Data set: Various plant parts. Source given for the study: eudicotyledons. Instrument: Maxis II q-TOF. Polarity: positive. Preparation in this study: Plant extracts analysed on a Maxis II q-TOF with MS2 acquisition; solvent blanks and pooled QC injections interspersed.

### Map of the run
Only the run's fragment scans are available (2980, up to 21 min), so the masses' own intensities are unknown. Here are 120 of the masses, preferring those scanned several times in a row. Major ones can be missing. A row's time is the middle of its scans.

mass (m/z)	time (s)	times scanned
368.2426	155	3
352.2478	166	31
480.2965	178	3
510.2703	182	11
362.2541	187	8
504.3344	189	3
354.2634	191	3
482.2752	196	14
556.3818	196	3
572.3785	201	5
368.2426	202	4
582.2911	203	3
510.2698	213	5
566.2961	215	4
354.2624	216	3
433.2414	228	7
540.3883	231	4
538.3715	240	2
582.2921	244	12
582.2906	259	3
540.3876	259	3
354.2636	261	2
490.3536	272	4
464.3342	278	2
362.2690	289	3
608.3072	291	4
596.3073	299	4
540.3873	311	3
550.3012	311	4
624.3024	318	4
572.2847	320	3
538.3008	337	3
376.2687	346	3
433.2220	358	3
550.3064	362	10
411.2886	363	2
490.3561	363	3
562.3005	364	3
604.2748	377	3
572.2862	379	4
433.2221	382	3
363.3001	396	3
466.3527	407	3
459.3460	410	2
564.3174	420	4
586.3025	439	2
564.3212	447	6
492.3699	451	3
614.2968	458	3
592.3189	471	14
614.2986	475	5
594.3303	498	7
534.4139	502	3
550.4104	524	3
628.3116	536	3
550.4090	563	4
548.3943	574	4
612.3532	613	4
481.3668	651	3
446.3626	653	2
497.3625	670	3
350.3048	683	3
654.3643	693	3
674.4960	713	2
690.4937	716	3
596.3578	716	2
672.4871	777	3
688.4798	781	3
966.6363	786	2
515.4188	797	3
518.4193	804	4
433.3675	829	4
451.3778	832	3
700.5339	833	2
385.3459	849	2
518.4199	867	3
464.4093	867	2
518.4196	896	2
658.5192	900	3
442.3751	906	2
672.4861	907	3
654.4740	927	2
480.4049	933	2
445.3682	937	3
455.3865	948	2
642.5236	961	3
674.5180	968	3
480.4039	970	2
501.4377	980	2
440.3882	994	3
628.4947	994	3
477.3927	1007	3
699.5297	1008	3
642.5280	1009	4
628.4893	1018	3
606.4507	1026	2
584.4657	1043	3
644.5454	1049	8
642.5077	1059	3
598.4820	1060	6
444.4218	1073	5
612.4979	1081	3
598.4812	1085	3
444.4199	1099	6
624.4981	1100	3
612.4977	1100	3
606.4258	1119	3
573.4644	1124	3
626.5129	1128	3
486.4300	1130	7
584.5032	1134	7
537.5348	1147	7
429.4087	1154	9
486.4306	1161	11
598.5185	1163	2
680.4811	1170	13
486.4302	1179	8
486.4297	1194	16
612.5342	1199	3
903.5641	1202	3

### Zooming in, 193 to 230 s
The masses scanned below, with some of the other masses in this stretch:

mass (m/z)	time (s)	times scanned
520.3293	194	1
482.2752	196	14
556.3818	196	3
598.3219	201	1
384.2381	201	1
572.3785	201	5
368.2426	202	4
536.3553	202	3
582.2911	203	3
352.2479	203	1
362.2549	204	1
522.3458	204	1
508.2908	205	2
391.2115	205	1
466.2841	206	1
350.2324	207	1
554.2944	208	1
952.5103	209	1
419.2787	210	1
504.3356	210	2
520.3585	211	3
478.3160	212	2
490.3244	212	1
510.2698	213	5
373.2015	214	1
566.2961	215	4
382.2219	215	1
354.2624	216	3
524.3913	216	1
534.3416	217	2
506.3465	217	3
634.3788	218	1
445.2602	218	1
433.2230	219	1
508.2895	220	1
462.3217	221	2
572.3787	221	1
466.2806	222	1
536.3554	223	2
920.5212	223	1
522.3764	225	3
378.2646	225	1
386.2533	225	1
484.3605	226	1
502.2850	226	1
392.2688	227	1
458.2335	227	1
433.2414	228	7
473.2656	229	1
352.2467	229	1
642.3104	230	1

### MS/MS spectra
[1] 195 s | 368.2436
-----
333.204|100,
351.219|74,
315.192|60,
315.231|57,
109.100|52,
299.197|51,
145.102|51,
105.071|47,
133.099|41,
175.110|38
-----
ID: Losses from the precursor: NH3 to 351.219, H2O + NH3 to 333.204. Ion formula probably C20H34NO5+. (p = 0.81)

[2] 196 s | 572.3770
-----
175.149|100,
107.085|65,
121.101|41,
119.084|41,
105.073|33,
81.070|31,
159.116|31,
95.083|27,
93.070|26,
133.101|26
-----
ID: Peaks explained: 175.149 C13H19+, 119.084 C9H11+, 107.085 C8H11+. Ion C30H54NO9+, likely [M+NH4]+ of C30H50O9; structure open. (p = 0.84)

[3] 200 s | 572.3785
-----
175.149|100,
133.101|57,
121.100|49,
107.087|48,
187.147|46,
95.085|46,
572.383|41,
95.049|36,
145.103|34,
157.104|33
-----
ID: Assigned product ions: 187.147 C14H19+, 175.149 C13H19+, 145.103 C11H13+, 133.101 C10H13+, 107.087 C8H11+, 95.085 C7H11+. Level 3: related to the [M+NH4]+ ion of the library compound, C=C1C(OC2OC(CO)C(O)C(O)C2O)CC2C(C)(C)C(O)CCC2(C)C1CCC(C)=CCO, with +C4H6O (+70.0419 Da). Formula C30H50O9, [M+NH4]+. Treat the relationship as a lead only.

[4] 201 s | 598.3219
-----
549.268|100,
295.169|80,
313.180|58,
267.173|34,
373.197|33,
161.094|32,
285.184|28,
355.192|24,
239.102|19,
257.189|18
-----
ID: Ion formula probably C30H48NO11+. (p = 0.67)

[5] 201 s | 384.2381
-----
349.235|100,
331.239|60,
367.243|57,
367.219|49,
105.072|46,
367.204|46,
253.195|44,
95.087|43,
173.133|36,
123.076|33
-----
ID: Fragments with one fitting formula: 95.087 C7H11+. No formula scored well. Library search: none.

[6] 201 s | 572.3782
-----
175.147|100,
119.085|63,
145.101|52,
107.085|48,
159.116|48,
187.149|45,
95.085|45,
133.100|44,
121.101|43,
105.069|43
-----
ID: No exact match. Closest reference: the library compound, C=C1C(OC2OC(CO)C(O)C(O)C2O)CC2C(C)(C)C(O)CCC2(C)C1CCC(C)=CCO ([M+NH4]+ 502.3374), shifted by +70.0419 (+C4H6O). Likely C30H50O9, observed as [M+NH4]+. The link is tentative.

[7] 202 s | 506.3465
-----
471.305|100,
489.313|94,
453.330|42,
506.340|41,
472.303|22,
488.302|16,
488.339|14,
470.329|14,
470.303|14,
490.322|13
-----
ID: Losses from the precursor: H2O to 488.339, H2O + NH3 to 471.305. Fragment formulas: 472.303 C28H42NO5+, 471.305 C29H43O5+. Ion formula probably C29H48NO6+.

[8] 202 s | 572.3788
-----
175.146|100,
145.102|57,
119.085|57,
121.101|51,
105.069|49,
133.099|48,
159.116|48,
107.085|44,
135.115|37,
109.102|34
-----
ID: Fragment formulas: 175.146 C13H19+, 145.102 C11H13+, 119.085 C9H11+, 105.069 C8H9+. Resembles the [M+NH4]+ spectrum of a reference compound (C=C1C(OC2OC(CO)C(O)C(O)C2O)CC2C(C)(C)C(O)CCC2(C)C1CCC(C)=CCO, m/z 502.3374); the precursor differs by +C4H6O. Likely C30H50O9, observed as [M+NH4]+. Treat the relationship as a lead only.

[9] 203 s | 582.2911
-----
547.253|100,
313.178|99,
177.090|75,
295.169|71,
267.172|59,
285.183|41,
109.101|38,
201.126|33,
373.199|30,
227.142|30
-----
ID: Losses from the precursor: H2O + NH3 to 547.253. Formula candidates: C29H44NO11+ 0.17. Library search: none.

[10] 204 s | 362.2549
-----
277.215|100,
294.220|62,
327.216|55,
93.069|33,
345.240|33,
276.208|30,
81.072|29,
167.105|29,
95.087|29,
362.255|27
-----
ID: Losses from the precursor: H2O + NH3 to 327.216. Fragments: 327.216 C18H31O5+, 93.069 C7H9+. Ion C18H36NO6+, likely [M+NH4]+ of C18H32O6; structure open.

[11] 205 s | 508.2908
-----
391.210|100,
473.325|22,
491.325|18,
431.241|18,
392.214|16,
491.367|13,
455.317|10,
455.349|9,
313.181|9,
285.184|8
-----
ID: Peaks explained: 431.241 C25H35O6+, 391.210 C22H31O6+. Ion formula probably C27H42NO8+. (p = 0.57).
Possible structures for C27H38O8 [M+NH4]+ (probability): CC=C(C)C(=O)OC1CC(C)C(C)(C(O)CC2=CC(=O)OC2)C2CCCC3(CO3)C12COC(C)=O: 0.13; CC=C(C)C(=O)OC1C(OC(C)=O)C2(C)OC3(CCC2(C)C2CCCC4(CO4)C12C)COC(=O)C3: 0.10; CC=C(C)C(=O)OCC12C(OC(C)=O)CC(C)C(C)(CCC3=CC(=O)OC3)C1CCCC2C(=O)O: 0.08; something else: 0.69

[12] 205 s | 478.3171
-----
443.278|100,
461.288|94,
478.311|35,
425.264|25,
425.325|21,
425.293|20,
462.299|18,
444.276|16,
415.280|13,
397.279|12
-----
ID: Losses from the precursor: NH3 to 461.288, H2O + NH3 to 443.278. Fragment formulas: 461.288 C27H41O6+, 443.278 C27H39O5+. Ion formula probably C27H44NO6+. (p = 0.69)

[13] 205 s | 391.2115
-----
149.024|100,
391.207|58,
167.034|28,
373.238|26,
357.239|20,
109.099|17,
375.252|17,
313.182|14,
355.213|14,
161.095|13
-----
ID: Ion formula probably C20H32NaO6+. Another ion of the same compound would help confirm this. (p = 0.62)

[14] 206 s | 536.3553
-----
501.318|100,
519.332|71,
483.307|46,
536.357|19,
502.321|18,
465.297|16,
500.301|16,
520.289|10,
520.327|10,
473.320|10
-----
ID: Peaks explained: 519.332 C30H47O7+, 501.318 C30H45O6+, 483.307 C30H43O5+, 465.297 C30H41O4+. Ion C30H50NO7+, likely [M+NH4]+ of C30H46O7; structure open. (p = 0.90)

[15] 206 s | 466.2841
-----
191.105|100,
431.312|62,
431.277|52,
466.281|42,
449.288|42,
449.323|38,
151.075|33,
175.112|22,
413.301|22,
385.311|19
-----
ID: Ion formula probably C25H40NO7+. This scan alone may not settle the call.

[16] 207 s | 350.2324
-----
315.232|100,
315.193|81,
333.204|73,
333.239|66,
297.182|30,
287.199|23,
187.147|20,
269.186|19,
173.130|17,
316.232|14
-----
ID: Losses from the precursor: NH3 to 333.204, H2O + NH3 to 315.193. Assigned product ions: 333.204 C20H29O4+, 315.193 C20H27O3+, 297.182 C20H25O2+, 287.199 C19H27O2+. Ion formula C20H32NO4+; adduct and structure open. (p = 0.96)

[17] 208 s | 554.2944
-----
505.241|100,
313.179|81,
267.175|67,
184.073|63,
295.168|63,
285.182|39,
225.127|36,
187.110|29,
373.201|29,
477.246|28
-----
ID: Formula candidates: C28H44NO10+ 0.30; C32H44NO5S+ 0.14. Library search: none.

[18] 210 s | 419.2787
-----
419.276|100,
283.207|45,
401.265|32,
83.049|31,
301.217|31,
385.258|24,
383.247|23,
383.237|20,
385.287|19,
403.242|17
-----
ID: Ion formula C25H39O5+; adduct and structure open. (p = 0.93)

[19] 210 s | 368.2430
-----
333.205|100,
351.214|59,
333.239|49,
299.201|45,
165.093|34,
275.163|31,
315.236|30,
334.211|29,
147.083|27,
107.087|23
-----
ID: Losses from the precursor: NH3 to 351.214, H2O + NH3 to 333.205. Fragment formulas: 351.214 C20H31O5+, 333.205 C20H29O4+. Ion formula probably C20H34NO5+. (p = 0.86)

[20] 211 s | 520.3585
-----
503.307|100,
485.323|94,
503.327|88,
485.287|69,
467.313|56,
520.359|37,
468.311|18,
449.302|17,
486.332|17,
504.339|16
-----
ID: Losses from the precursor: NH3 to 503.327, H2O + NH3 to 485.323. Ion formula probably C30H48NO6+. What was isolated is the M+2 isotope of that ion.

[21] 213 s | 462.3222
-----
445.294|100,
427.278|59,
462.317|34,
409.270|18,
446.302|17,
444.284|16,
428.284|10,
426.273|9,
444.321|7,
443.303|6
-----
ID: Losses from the precursor: NH3 to 445.294. Formula candidates: C22H44N3O7+ 0.11. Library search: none.

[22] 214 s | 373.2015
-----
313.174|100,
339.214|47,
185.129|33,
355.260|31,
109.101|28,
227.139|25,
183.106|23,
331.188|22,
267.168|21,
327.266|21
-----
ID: Losses from the precursor: H2S to 339.214, C2H2O to 331.188. No formula scored well. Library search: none.

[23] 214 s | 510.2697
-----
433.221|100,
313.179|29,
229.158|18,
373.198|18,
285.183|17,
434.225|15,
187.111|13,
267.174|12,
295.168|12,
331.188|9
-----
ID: Assigned ions: 433.221 C24H33O7+, 373.198 C22H29O5+, 313.179 C20H25O3+, 229.158 C16H21O+. Ion C26H40NO9+, likely [M+NH4]+ of C26H36O9; structure open. (p = 0.98)

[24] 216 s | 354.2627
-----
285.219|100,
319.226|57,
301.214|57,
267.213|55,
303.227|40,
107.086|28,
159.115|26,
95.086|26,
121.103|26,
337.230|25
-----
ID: Losses from the precursor: H2O + NH3 to 319.226. Peaks explained: 319.226 C20H31O3+, 301.214 C20H29O2+. Ion formula C20H36NO4+; adduct and structure open. (p = 0.98)

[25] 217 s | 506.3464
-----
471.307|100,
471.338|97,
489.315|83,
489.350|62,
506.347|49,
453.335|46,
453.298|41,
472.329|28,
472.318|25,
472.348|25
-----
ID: Losses from the precursor: H2O + NH3 to 471.307. Fragments: 489.315 C29H45O6+, 471.307 C29H43O5+, 453.298 C29H41O4+. Ion formula probably C29H48NO6+. (p = 0.59)

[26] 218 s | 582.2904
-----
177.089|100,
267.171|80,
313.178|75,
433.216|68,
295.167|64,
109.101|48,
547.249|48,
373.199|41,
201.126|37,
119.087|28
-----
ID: Losses from the precursor: H2O + NH3 to 547.249. Peaks explained: 433.216 C24H33O7+, 313.178 C20H25O3+, 295.167 C20H23O2+, 267.171 C19H23O+, 177.089 C11H13O2+, 109.101 C8H13+. Ion formula probably C29H44NO11+. (p = 0.78)

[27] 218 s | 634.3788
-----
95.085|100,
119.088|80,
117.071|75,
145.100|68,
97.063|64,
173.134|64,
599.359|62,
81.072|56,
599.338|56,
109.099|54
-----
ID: Losses from the precursor: H2O + NH3 to 599.338. Fragments with one fitting formula: 81.072 C6H9+. No formula scored well. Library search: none.

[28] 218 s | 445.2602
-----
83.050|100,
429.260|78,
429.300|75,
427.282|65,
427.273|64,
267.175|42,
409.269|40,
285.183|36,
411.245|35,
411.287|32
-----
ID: Ion formula probably C24H38NaO6+. Another ion of the same compound would help confirm this.

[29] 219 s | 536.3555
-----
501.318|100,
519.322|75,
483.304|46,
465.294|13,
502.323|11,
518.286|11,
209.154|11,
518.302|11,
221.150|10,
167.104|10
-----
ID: Losses from the precursor: H2O + NH3 to 501.318. Ion C30H50NO7+, likely [M+NH4]+ of C30H46O7; structure open. This scan alone may not settle the call. (p = 0.91)

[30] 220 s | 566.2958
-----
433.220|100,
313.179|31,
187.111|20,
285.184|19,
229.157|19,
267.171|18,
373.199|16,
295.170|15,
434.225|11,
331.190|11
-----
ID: Peaks explained: 433.220 C24H33O7+, 313.179 C20H25O3+. Ion C29H44NO10+, likely [M+NH4]+ of C29H40O10; structure open. (p = 0.97) Likely class: Prenol lipids.

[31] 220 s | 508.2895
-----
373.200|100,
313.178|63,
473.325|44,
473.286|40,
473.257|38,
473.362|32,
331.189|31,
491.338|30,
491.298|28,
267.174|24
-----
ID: Ion formula probably C27H42NO8+. (p = 0.85).
Possible structures for C27H38O8 [M+NH4]+ (probability): CC=C(C)C(=O)OC1CC(C)C(C)(C(O)CC2=CC(=O)OC2)C2CCCC3(CO3)C12COC(C)=O: 0.13; CC=C(C)C(=O)OCC12C(OC(C)=O)CC(C)C(C)(CC(O)C3=CC(=O)OC3)C1CCCC21CO1: 0.08; CC=C(C)C(=O)OC1C(O)C(C)=CC23OC2(CC(C)C3O)C(=O)C(C)C(OC(C)=O)C2C1C2(C)C: 0.06; something else: 0.73

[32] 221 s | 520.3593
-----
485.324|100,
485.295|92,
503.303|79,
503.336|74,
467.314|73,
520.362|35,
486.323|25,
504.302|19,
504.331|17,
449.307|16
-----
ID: Losses from the precursor: NH3 to 503.336, H2O + NH3 to 485.324. Ion formula probably C30H50NO6+. Another ion of the same compound would help confirm this. (p = 0.72)

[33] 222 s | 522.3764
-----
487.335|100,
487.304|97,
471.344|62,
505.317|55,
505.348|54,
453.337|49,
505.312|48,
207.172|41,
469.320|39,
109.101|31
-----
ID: Losses from the precursor: NH3 to 505.348, H2O + NH3 to 487.335. Ion formula C30H52NO6+; adduct and structure open. This scan alone may not settle the call.

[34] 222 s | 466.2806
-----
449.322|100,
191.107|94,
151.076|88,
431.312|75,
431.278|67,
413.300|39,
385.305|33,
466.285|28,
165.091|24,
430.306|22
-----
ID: Assigned product ions: 191.107 C12H15O2+, 165.091 C10H13O2+, 151.076 C9H11O2+. Ion formula probably C25H40NO7+.

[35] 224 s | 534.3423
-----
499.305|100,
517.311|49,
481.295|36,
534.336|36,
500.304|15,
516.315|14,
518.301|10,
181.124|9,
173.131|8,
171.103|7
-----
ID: Losses from the precursor: NH3 to 517.311, H2O + NH3 to 499.305. Peaks explained: 517.311 C30H45O7+, 500.304 C29H42NO6+, 499.305 C30H43O6+, 481.295 C30H41O5+, 181.124 C11H17O2+, 173.131 C13H17+. Ion formula probably C30H48NO7+. (p = 0.57)

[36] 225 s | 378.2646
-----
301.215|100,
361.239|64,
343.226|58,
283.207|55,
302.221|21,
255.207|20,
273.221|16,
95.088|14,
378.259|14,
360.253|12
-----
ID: Fragment formulas: 361.239 C22H33O4+, 343.226 C22H31O3+, 301.215 C20H29O2+. Ion formula C22H36NO4+; adduct and structure open. (p = 0.99)

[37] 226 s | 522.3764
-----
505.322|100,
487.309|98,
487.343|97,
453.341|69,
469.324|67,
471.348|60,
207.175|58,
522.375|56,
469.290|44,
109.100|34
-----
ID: Ion formula C30H52NO6+; adduct and structure open. This scan alone may not settle the call.

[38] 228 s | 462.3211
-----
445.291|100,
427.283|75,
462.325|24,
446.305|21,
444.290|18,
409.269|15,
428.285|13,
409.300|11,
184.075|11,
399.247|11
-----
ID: Losses from the precursor: NH3 to 445.291, H2O + NH3 to 427.283. Fragments: 445.291 C27H41O5+, 427.283 C27H39O4+, 409.269 C27H37O3+, 184.075 C12H10NO+. Ion formula probably C27H44NO5+. (p = 0.54)

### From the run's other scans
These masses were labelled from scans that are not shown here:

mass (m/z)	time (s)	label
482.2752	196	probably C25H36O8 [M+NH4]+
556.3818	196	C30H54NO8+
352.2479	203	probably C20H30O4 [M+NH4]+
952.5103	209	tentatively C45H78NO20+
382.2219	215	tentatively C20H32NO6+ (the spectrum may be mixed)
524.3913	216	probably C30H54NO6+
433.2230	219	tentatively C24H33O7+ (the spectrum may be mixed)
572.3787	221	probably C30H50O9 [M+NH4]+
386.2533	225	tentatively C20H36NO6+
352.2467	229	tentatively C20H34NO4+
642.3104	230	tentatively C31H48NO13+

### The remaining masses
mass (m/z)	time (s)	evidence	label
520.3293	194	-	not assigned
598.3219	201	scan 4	tentatively C30H48NO11+
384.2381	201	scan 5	not assigned
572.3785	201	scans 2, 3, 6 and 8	probably C30H50O9 [M+NH4]+
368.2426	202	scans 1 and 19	tentatively C20H34NO5+
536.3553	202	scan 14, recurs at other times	probably C30H46O7 [M+NH4]+ (perhaps background, or a peak's tail)
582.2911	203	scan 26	tentatively C29H44NO11+
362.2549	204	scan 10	probably C18H32O6 [M+NH4]+
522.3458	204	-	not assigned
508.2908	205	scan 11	tentatively C27H42NO8+
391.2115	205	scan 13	tentatively C20H32NaO6+
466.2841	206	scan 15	tentatively C25H40NO7+
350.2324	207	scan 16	C20H32NO4+
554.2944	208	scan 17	not assigned
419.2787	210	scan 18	C25H39O5+
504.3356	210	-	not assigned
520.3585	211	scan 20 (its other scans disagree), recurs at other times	perhaps an isotope peak of C30H48NO6+ (perhaps background, or a peak's tail)
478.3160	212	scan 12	tentatively C27H44NO6+
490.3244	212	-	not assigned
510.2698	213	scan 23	probably C26H36O9 [M+NH4]+
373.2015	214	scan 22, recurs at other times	not assigned (perhaps background, or a peak's tail)
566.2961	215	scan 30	probably C29H40O10 [M+NH4]+
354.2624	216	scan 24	C20H36NO4+
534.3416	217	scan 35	tentatively C30H48NO7+
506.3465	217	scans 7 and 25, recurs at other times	tentatively C29H48NO6+ (perhaps background, or a peak's tail)
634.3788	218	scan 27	not assigned
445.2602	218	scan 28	tentatively C24H38NaO6+
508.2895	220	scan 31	tentatively C27H42NO8+
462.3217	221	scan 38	tentatively C27H44NO5+
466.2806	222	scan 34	tentatively C25H40NO7+
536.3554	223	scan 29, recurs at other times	probably C30H46O7 [M+NH4]+ (perhaps background, or a peak's tail)
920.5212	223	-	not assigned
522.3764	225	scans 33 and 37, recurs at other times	probably C30H52NO6+ (perhaps background, or a peak's tail)
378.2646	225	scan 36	C22H36NO4+
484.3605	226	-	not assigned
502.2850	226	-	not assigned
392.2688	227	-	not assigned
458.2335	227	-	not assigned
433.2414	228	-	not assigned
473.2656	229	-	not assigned